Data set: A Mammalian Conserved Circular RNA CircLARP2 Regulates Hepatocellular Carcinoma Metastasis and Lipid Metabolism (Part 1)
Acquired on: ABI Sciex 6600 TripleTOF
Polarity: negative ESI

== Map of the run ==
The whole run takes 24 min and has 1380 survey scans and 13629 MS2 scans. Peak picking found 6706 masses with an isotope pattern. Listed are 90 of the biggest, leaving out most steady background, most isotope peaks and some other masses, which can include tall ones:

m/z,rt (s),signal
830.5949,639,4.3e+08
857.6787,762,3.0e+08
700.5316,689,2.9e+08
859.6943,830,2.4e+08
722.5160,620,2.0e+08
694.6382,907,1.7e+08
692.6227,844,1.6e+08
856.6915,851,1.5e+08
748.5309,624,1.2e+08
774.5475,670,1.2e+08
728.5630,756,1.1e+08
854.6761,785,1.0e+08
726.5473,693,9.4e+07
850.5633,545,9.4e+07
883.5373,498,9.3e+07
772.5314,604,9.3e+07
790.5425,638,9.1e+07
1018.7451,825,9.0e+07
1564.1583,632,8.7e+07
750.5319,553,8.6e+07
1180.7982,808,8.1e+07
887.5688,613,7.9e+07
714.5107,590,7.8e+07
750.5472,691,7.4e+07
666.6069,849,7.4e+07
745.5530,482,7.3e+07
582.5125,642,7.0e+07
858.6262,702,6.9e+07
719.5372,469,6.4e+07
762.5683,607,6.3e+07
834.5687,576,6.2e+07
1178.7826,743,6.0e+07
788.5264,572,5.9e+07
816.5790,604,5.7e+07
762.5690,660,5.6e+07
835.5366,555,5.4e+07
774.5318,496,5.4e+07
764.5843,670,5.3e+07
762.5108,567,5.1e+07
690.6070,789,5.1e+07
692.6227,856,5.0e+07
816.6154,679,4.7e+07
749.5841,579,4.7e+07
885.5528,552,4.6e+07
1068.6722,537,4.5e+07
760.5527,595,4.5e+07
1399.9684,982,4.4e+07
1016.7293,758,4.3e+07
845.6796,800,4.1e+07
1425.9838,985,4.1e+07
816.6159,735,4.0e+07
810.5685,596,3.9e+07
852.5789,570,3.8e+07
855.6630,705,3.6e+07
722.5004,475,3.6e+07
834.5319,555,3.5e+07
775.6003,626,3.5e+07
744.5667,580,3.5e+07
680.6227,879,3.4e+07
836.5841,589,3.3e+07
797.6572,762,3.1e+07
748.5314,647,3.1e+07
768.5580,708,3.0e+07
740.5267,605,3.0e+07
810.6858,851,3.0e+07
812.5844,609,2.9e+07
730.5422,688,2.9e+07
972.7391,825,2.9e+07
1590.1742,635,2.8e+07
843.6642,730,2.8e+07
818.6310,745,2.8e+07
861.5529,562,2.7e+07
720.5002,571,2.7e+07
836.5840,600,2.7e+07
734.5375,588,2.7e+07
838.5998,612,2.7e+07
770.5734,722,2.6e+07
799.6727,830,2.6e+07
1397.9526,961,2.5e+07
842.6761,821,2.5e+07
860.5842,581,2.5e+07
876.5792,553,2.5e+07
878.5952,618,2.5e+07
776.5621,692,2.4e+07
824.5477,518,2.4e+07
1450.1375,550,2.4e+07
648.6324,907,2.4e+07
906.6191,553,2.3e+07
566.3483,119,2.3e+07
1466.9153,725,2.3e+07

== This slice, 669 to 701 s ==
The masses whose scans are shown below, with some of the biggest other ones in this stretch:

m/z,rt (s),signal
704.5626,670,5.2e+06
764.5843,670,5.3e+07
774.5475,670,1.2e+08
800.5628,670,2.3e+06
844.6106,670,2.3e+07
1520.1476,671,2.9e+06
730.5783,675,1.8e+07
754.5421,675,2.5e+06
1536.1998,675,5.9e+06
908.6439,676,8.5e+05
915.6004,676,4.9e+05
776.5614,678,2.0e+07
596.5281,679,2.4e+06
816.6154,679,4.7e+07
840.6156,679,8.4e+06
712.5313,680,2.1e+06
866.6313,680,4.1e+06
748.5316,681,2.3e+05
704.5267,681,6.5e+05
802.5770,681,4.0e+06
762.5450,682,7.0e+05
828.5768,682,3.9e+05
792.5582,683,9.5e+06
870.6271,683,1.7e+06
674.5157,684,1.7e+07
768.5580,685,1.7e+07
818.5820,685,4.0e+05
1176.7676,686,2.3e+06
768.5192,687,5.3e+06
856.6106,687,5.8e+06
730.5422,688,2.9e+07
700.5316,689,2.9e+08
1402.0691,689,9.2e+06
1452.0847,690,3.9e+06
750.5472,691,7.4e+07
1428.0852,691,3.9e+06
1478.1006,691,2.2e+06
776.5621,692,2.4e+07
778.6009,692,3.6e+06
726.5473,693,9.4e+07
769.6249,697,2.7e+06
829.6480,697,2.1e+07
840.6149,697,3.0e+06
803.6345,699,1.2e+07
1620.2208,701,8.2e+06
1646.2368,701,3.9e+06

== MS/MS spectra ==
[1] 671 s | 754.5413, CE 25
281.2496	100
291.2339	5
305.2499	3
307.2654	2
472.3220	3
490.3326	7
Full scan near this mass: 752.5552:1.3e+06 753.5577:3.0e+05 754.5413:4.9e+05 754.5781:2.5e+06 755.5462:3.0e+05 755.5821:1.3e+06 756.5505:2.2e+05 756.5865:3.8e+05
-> Likely the lipid PC 34:3 (C42H78NO8P, [M-H]-). The spectrum may be mixed.
Peak formulas, by exact mass:
- m/z 490.3326 C25H49NO6P-
- m/z 291.2339 C19H31O2-
- m/z 281.2496 C18H33O2-

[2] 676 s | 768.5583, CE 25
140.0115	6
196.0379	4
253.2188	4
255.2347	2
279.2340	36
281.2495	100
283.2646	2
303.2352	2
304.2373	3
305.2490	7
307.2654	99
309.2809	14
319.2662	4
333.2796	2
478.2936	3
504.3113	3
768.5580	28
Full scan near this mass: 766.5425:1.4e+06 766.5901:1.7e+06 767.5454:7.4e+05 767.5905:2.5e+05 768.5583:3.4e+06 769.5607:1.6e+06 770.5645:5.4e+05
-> PE 18:1_20:2, C43H80NO8P, [M-H]-; phosphatidylethanolamine by its class-specific fragments.
Peak formulas, by exact mass:
- m/z 768.5580 C43H79NO8P- precursor
- m/z 309.2809 C20H37O2-
- m/z 307.2654 C20H35O2-
- m/z 305.2490 C20H33O2-
- m/z 281.2495 C18H33O2-
- m/z 279.2340 C18H31O2-
- m/z 140.0115 C2H7NO4P-

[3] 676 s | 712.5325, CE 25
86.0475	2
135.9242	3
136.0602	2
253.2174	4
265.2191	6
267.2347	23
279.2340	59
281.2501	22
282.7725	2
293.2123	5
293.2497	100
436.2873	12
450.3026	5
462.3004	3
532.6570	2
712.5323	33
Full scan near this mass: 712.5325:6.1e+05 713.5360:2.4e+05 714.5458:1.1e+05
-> Best ion formula, uncertain: C40H75NO7P-.
Peak formulas, by exact mass:
- m/z 712.5323 C40H75NO7P- precursor
- m/z 293.2497 C19H33O2-
- m/z 293.2123 C18H29O3-
- m/z 281.2501 C18H33O2-
- m/z 279.2340 C18H31O2-
- m/z 267.2347 C17H31O2-
- m/z 265.2191 C17H29O2-

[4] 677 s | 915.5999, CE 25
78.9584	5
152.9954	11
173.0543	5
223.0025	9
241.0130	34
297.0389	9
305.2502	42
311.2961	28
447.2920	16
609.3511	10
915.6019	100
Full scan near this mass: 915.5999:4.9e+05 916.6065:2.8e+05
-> Fragments are those of a phosphatidylinositol. Mass fits PI 20:0_20:3, C49H89O13P, as [M-H]-. Double-bond positions are not determined.
Peak formulas, by exact mass:
- m/z 915.6019 C49H88O13P- precursor
- m/z 447.2920 C30H39O3-
- m/z 311.2961 C20H39O2-
- m/z 305.2502 C20H33O2-
- m/z 297.0389 C9H14O9P-
- m/z 241.0130 C6H10O8P-
- m/z 223.0025 C6H8O7P-
- m/z 152.9954 C3H6O5P-
- m/z 78.9584 O3P-

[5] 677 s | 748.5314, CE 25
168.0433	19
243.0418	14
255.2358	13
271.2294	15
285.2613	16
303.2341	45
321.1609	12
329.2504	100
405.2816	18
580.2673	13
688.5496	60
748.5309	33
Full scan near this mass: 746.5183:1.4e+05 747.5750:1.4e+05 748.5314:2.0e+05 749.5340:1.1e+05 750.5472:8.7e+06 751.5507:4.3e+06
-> Likely formula C43H76NO7P ([M-H]-, ion C43H75NO7P-).
Peak formulas, by exact mass:
- m/z 748.5309 C43H75NO7P- precursor
- m/z 405.2816 C28H37O2-
- m/z 329.2504 C22H33O2-
- m/z 303.2341 C20H31O2-
- m/z 271.2294 C16H31O3-
- m/z 168.0433 C4H11NO4P-

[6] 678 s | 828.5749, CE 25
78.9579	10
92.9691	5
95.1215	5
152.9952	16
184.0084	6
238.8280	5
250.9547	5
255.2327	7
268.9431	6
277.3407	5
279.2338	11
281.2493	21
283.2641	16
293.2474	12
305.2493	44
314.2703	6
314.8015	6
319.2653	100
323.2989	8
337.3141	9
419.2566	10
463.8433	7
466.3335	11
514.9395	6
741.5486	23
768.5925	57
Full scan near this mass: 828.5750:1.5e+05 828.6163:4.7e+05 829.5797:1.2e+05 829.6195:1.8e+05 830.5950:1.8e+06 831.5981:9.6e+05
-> Best ion formula, uncertain: C45H83NO10P-. The spectrum may be mixed.
Peak formulas, by exact mass:
- m/z 319.2653 C21H35O2-
- m/z 314.2703 C18H36NO3-
- m/z 305.2493 C20H33O2-
- m/z 281.2493 C18H33O2-
- m/z 279.2338 C18H31O2-

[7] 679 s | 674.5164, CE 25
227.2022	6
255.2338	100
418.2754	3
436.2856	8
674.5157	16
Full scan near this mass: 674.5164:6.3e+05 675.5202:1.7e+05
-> Likely formula C37H74NO7P ([M-H]-, ion C37H73NO7P-).
Peak formulas, by exact mass:
- m/z 674.5157 C37H73NO7P- precursor
- m/z 436.2856 C21H43NO6P-
- m/z 255.2338 C16H31O2-
- m/z 227.2022 C14H27O2-

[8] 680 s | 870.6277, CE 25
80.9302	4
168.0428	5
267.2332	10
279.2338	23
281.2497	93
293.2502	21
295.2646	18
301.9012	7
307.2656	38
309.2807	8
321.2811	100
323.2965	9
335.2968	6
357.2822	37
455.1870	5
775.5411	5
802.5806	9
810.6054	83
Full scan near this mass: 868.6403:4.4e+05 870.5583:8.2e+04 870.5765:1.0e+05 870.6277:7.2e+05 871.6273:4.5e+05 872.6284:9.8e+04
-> The fragments point to phosphatidylcholine: PC 18:1_21:2, C47H88NO8P, [M+HCOO]-. Chain lengths come from the fragments; sn-positions and double-bond positions are open.
Peak formulas, by exact mass:
- m/z 810.6054 C46H85NO8P- (C2H4O2 lost)
- m/z 802.5806 C47H81NO7P-
- m/z 357.2822 C24H37O2-
- m/z 335.2968 C22H39O2-
- m/z 323.2965 C21H39O2-
- m/z 321.2811 C21H37O2-
- m/z 309.2807 C20H37O2-
- m/z 307.2656 C20H35O2-
- m/z 295.2646 C19H35O2-
- m/z 293.2502 C19H33O2-
- m/z 281.2497 C18H33O2-
- m/z 279.2338 C18H31O2-
- m/z 267.2332 C17H31O2-
- m/z 168.0428 C4H11NO4P-

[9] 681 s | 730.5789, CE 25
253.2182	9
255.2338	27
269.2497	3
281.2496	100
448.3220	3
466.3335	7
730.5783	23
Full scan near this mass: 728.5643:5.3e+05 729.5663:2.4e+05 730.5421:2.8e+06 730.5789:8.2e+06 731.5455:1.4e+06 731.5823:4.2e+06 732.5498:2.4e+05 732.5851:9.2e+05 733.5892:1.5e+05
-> [M-H]- of PE O-36:1, C41H82NO7P.
Peak formulas, by exact mass:
- m/z 730.5783 C41H81NO7P- precursor
- m/z 281.2496 C18H33O2-
- m/z 255.2338 C16H31O2-
- m/z 253.2182 C16H29O2-

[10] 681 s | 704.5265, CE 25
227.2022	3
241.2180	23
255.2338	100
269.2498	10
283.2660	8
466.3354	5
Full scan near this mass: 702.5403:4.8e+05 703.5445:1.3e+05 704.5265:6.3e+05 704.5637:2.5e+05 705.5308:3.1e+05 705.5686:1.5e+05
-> Level 3: PE 33:0 | C38H76NO8P | [M-H]-. Sum composition; the individual chains are not resolved.
Peak formulas, by exact mass:
- m/z 283.2660 C18H35O2-
- m/z 269.2498 C17H33O2-
- m/z 255.2338 C16H31O2-
- m/z 241.2180 C15H29O2-

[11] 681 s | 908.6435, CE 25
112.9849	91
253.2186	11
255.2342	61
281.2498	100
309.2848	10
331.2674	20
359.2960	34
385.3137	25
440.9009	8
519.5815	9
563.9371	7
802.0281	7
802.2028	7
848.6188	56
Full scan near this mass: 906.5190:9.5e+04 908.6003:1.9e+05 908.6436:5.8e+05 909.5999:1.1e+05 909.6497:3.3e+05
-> PC 42:5, C50H90NO8P, [M+HCOO]-; phosphatidylcholine by its class-specific fragments. Only the total of carbons and double bonds is known.
Peak formulas, by exact mass:
- m/z 848.6188 C49H87NO8P- (C2H4O2 lost)
- m/z 385.3137 C26H41O2-
- m/z 359.2960 C24H39O2-
- m/z 281.2498 C18H33O2-
- m/z 255.2342 C16H31O2-
- m/z 253.2186 C16H29O2-

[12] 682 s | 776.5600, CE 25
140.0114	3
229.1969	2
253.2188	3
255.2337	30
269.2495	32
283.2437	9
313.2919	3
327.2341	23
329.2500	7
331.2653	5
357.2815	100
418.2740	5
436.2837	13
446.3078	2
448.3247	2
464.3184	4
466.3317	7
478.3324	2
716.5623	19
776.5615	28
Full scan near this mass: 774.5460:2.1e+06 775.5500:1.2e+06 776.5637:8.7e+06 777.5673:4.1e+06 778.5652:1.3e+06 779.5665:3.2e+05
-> Likely formula C45H80NO7P ([M-H]-, ion C45H79NO7P-).
Peak formulas, by exact mass:
- m/z 776.5615 C45H79NO7P- precursor
- m/z 466.3317 C23H49NO6P-
- m/z 436.2837 C21H43NO6P-
- m/z 418.2740 C21H41NO5P-
- m/z 357.2815 C24H37O2-
- m/z 331.2653 C22H35O2-
- m/z 329.2500 C22H33O2-
- m/z 327.2341 C22H31O2-
- m/z 283.2437 C21H31-
- m/z 269.2495 C17H33O2-
- m/z 255.2337 C16H31O2-

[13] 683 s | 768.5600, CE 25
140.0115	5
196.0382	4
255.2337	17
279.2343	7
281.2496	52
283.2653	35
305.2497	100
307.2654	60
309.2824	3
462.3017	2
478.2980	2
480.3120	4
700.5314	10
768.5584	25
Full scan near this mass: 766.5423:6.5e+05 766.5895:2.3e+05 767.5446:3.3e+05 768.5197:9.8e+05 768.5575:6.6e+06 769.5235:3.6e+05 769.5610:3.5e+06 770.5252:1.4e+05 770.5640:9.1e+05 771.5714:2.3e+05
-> PE 38:3, C43H80NO8P, [M-H]-; phosphatidylethanolamine by its class-specific fragments. Sum composition; the individual chains are not resolved.
Peak formulas, by exact mass:
- m/z 768.5584 C43H79NO8P- precursor
- m/z 700.5314 C39H75NO7P- (C4H4O lost)
- m/z 480.3120 C23H47NO7P-
- m/z 307.2654 C20H35O2-
- m/z 305.2497 C20H33O2-
- m/z 283.2653 C18H35O2-
- m/z 281.2496 C18H33O2-
- m/z 279.2343 C18H31O2-
- m/z 255.2337 C16H31O2-
- m/z 140.0115 C2H7NO4P-

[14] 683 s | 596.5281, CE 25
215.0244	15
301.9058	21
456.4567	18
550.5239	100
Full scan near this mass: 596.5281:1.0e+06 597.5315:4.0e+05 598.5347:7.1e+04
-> Composition C36H70NO5-; not identified further.
Peak formulas, by exact mass:
- m/z 550.5239 C35H68NO3- (CH2O2 lost)

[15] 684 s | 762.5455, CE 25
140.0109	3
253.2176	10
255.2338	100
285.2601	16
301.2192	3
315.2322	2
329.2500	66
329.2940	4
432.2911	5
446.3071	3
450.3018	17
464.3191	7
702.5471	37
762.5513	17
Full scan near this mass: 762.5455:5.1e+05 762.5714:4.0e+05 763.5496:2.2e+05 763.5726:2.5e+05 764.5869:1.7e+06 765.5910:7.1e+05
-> Best ion formula, uncertain: C44H77NO7P-.
Peak formulas, by exact mass:
- m/z 762.5513 C44H77NO7P- precursor
- m/z 450.3018 C22H45NO6P-
- m/z 432.2911 C22H43NO5P-
- m/z 329.2500 C22H33O2-
- m/z 285.2601 C21H33-
- m/z 255.2338 C16H31O2-
- m/z 253.2176 C16H29O2-

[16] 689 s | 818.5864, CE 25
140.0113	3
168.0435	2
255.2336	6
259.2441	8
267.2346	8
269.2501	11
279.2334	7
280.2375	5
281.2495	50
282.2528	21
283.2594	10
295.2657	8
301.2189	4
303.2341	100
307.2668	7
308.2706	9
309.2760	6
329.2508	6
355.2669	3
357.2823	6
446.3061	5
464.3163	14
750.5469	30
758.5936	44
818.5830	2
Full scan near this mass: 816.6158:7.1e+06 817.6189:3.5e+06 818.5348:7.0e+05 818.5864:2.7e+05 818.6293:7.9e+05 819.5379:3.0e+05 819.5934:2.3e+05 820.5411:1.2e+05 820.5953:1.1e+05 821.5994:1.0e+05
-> Tentatively the lipid PS 38:1 (C44H84NO10P, [M-H]-). What was isolated is the M+2 isotope of that ion. The spectrum may be mixed.

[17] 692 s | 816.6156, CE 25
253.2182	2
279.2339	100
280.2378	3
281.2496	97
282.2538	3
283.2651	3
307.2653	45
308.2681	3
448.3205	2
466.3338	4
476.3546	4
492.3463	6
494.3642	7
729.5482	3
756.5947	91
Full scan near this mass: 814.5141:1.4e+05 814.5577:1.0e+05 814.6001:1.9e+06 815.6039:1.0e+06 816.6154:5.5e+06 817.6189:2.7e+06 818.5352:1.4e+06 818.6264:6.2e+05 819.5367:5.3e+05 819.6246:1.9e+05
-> Tentatively the lipid PE O-38:2 (C43H84NO7P, [M+CH3COO]-). Another ion of the same compound would help confirm this.
Peak formulas, by exact mass:
- m/z 756.5947 C43H83NO7P- (C2H4O2 lost)
- m/z 494.3642 C25H53NO6P-
- m/z 492.3463 C25H51NO6P-
- m/z 307.2653 C20H35O2-
- m/z 281.2496 C18H33O2-
- m/z 279.2339 C18H31O2-

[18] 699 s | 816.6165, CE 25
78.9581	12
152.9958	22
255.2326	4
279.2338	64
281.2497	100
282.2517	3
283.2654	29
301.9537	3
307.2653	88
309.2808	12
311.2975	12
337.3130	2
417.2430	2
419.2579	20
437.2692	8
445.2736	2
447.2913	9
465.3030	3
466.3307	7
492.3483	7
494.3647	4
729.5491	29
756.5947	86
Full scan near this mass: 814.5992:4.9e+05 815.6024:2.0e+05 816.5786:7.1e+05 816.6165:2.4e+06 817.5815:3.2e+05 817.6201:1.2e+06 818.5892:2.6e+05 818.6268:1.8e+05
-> Best ion formula, uncertain: C45H87NO9P-.
Peak formulas, by exact mass:
- m/z 756.5947 C43H83NO7P- (C2H4O2 lost)
- m/z 729.5491 C44H76NO5P-•
- m/z 494.3647 C25H53NO6P-
- m/z 492.3483 C25H51NO6P-
- m/z 466.3307 C23H49NO6P-
- m/z 447.2913 C30H39O3-
- m/z 437.2692 C21H42O7P-
- m/z 419.2579 C21H40O6P-
- m/z 311.2975 C20H39O2-
- m/z 309.2808 C20H37O2-
- m/z 307.2653 C20H35O2-
- m/z 283.2654 C18H35O2-
- m/z 281.2497 C18H33O2-
- m/z 279.2338 C18H31O2-
- m/z 152.9958 C3H6O5P-

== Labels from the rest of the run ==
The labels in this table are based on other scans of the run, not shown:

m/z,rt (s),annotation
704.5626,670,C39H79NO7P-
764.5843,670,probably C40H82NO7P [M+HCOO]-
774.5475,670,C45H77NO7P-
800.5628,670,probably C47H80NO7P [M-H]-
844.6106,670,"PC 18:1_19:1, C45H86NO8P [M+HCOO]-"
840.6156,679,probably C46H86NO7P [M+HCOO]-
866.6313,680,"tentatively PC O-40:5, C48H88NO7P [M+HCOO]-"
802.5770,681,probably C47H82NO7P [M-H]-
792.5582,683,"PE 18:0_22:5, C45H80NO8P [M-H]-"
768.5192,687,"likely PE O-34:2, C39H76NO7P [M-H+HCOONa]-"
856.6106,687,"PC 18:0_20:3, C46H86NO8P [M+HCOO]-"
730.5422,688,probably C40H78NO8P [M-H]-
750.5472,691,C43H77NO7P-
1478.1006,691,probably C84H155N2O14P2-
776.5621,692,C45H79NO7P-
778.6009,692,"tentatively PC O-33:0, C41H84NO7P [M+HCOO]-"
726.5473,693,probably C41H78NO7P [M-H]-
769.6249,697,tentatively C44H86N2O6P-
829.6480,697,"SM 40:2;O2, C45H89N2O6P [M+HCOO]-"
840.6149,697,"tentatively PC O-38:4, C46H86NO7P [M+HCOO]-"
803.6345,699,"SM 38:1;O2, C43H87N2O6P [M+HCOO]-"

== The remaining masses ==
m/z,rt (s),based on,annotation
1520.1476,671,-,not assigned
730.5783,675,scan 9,"PE O-36:1, C41H82NO7P [M-H]-"
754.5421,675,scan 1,"likely PC 34:3, C42H78NO8P [M-H]- (the spectrum may be mixed)"
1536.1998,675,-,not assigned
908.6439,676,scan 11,"PC 42:5, C50H90NO8P [M+HCOO]-"
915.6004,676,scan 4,"PI 20:0_20:3, C49H89O13P [M-H]-"
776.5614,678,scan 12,probably C45H80NO7P [M-H]-
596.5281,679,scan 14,C36H70NO5-
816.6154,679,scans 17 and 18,"tentatively PE O-38:2, C43H84NO7P [M+CH3COO]-"
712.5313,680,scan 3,tentatively C40H75NO7P-
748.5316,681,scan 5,probably C43H76NO7P [M-H]-
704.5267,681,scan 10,"PE 33:0, C38H76NO8P [M-H]-"
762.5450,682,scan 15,tentatively C44H77NO7P-
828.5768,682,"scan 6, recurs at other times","tentatively C45H83NO10P- (the spectrum may be mixed) (perhaps background, or a peak's tail)"
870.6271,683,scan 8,"PC 18:1_21:2, C47H88NO8P [M+HCOO]-"
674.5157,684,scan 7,probably C37H74NO7P [M-H]-
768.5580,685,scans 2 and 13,"PE 18:1_20:2, C43H80NO8P [M-H]-"
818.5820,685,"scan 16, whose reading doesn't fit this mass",not assigned
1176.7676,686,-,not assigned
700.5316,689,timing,probably [M-H]- of the molecule that gives 768.5192 (likely PE O-34:2)
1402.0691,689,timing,probably [2M-H]- of the molecule that gives 768.5192 (likely PE O-34:2)
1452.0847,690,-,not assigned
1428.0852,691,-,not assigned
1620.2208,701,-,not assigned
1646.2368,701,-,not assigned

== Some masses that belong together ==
- At 687 s, 3 masses probably come from one molecule, likely PE O-34:2 (C39H76NO7P): 768.5192 [M-H+HCOONa]-, 700.5316 [M-H]- and 1402.0691 [2M-H]-.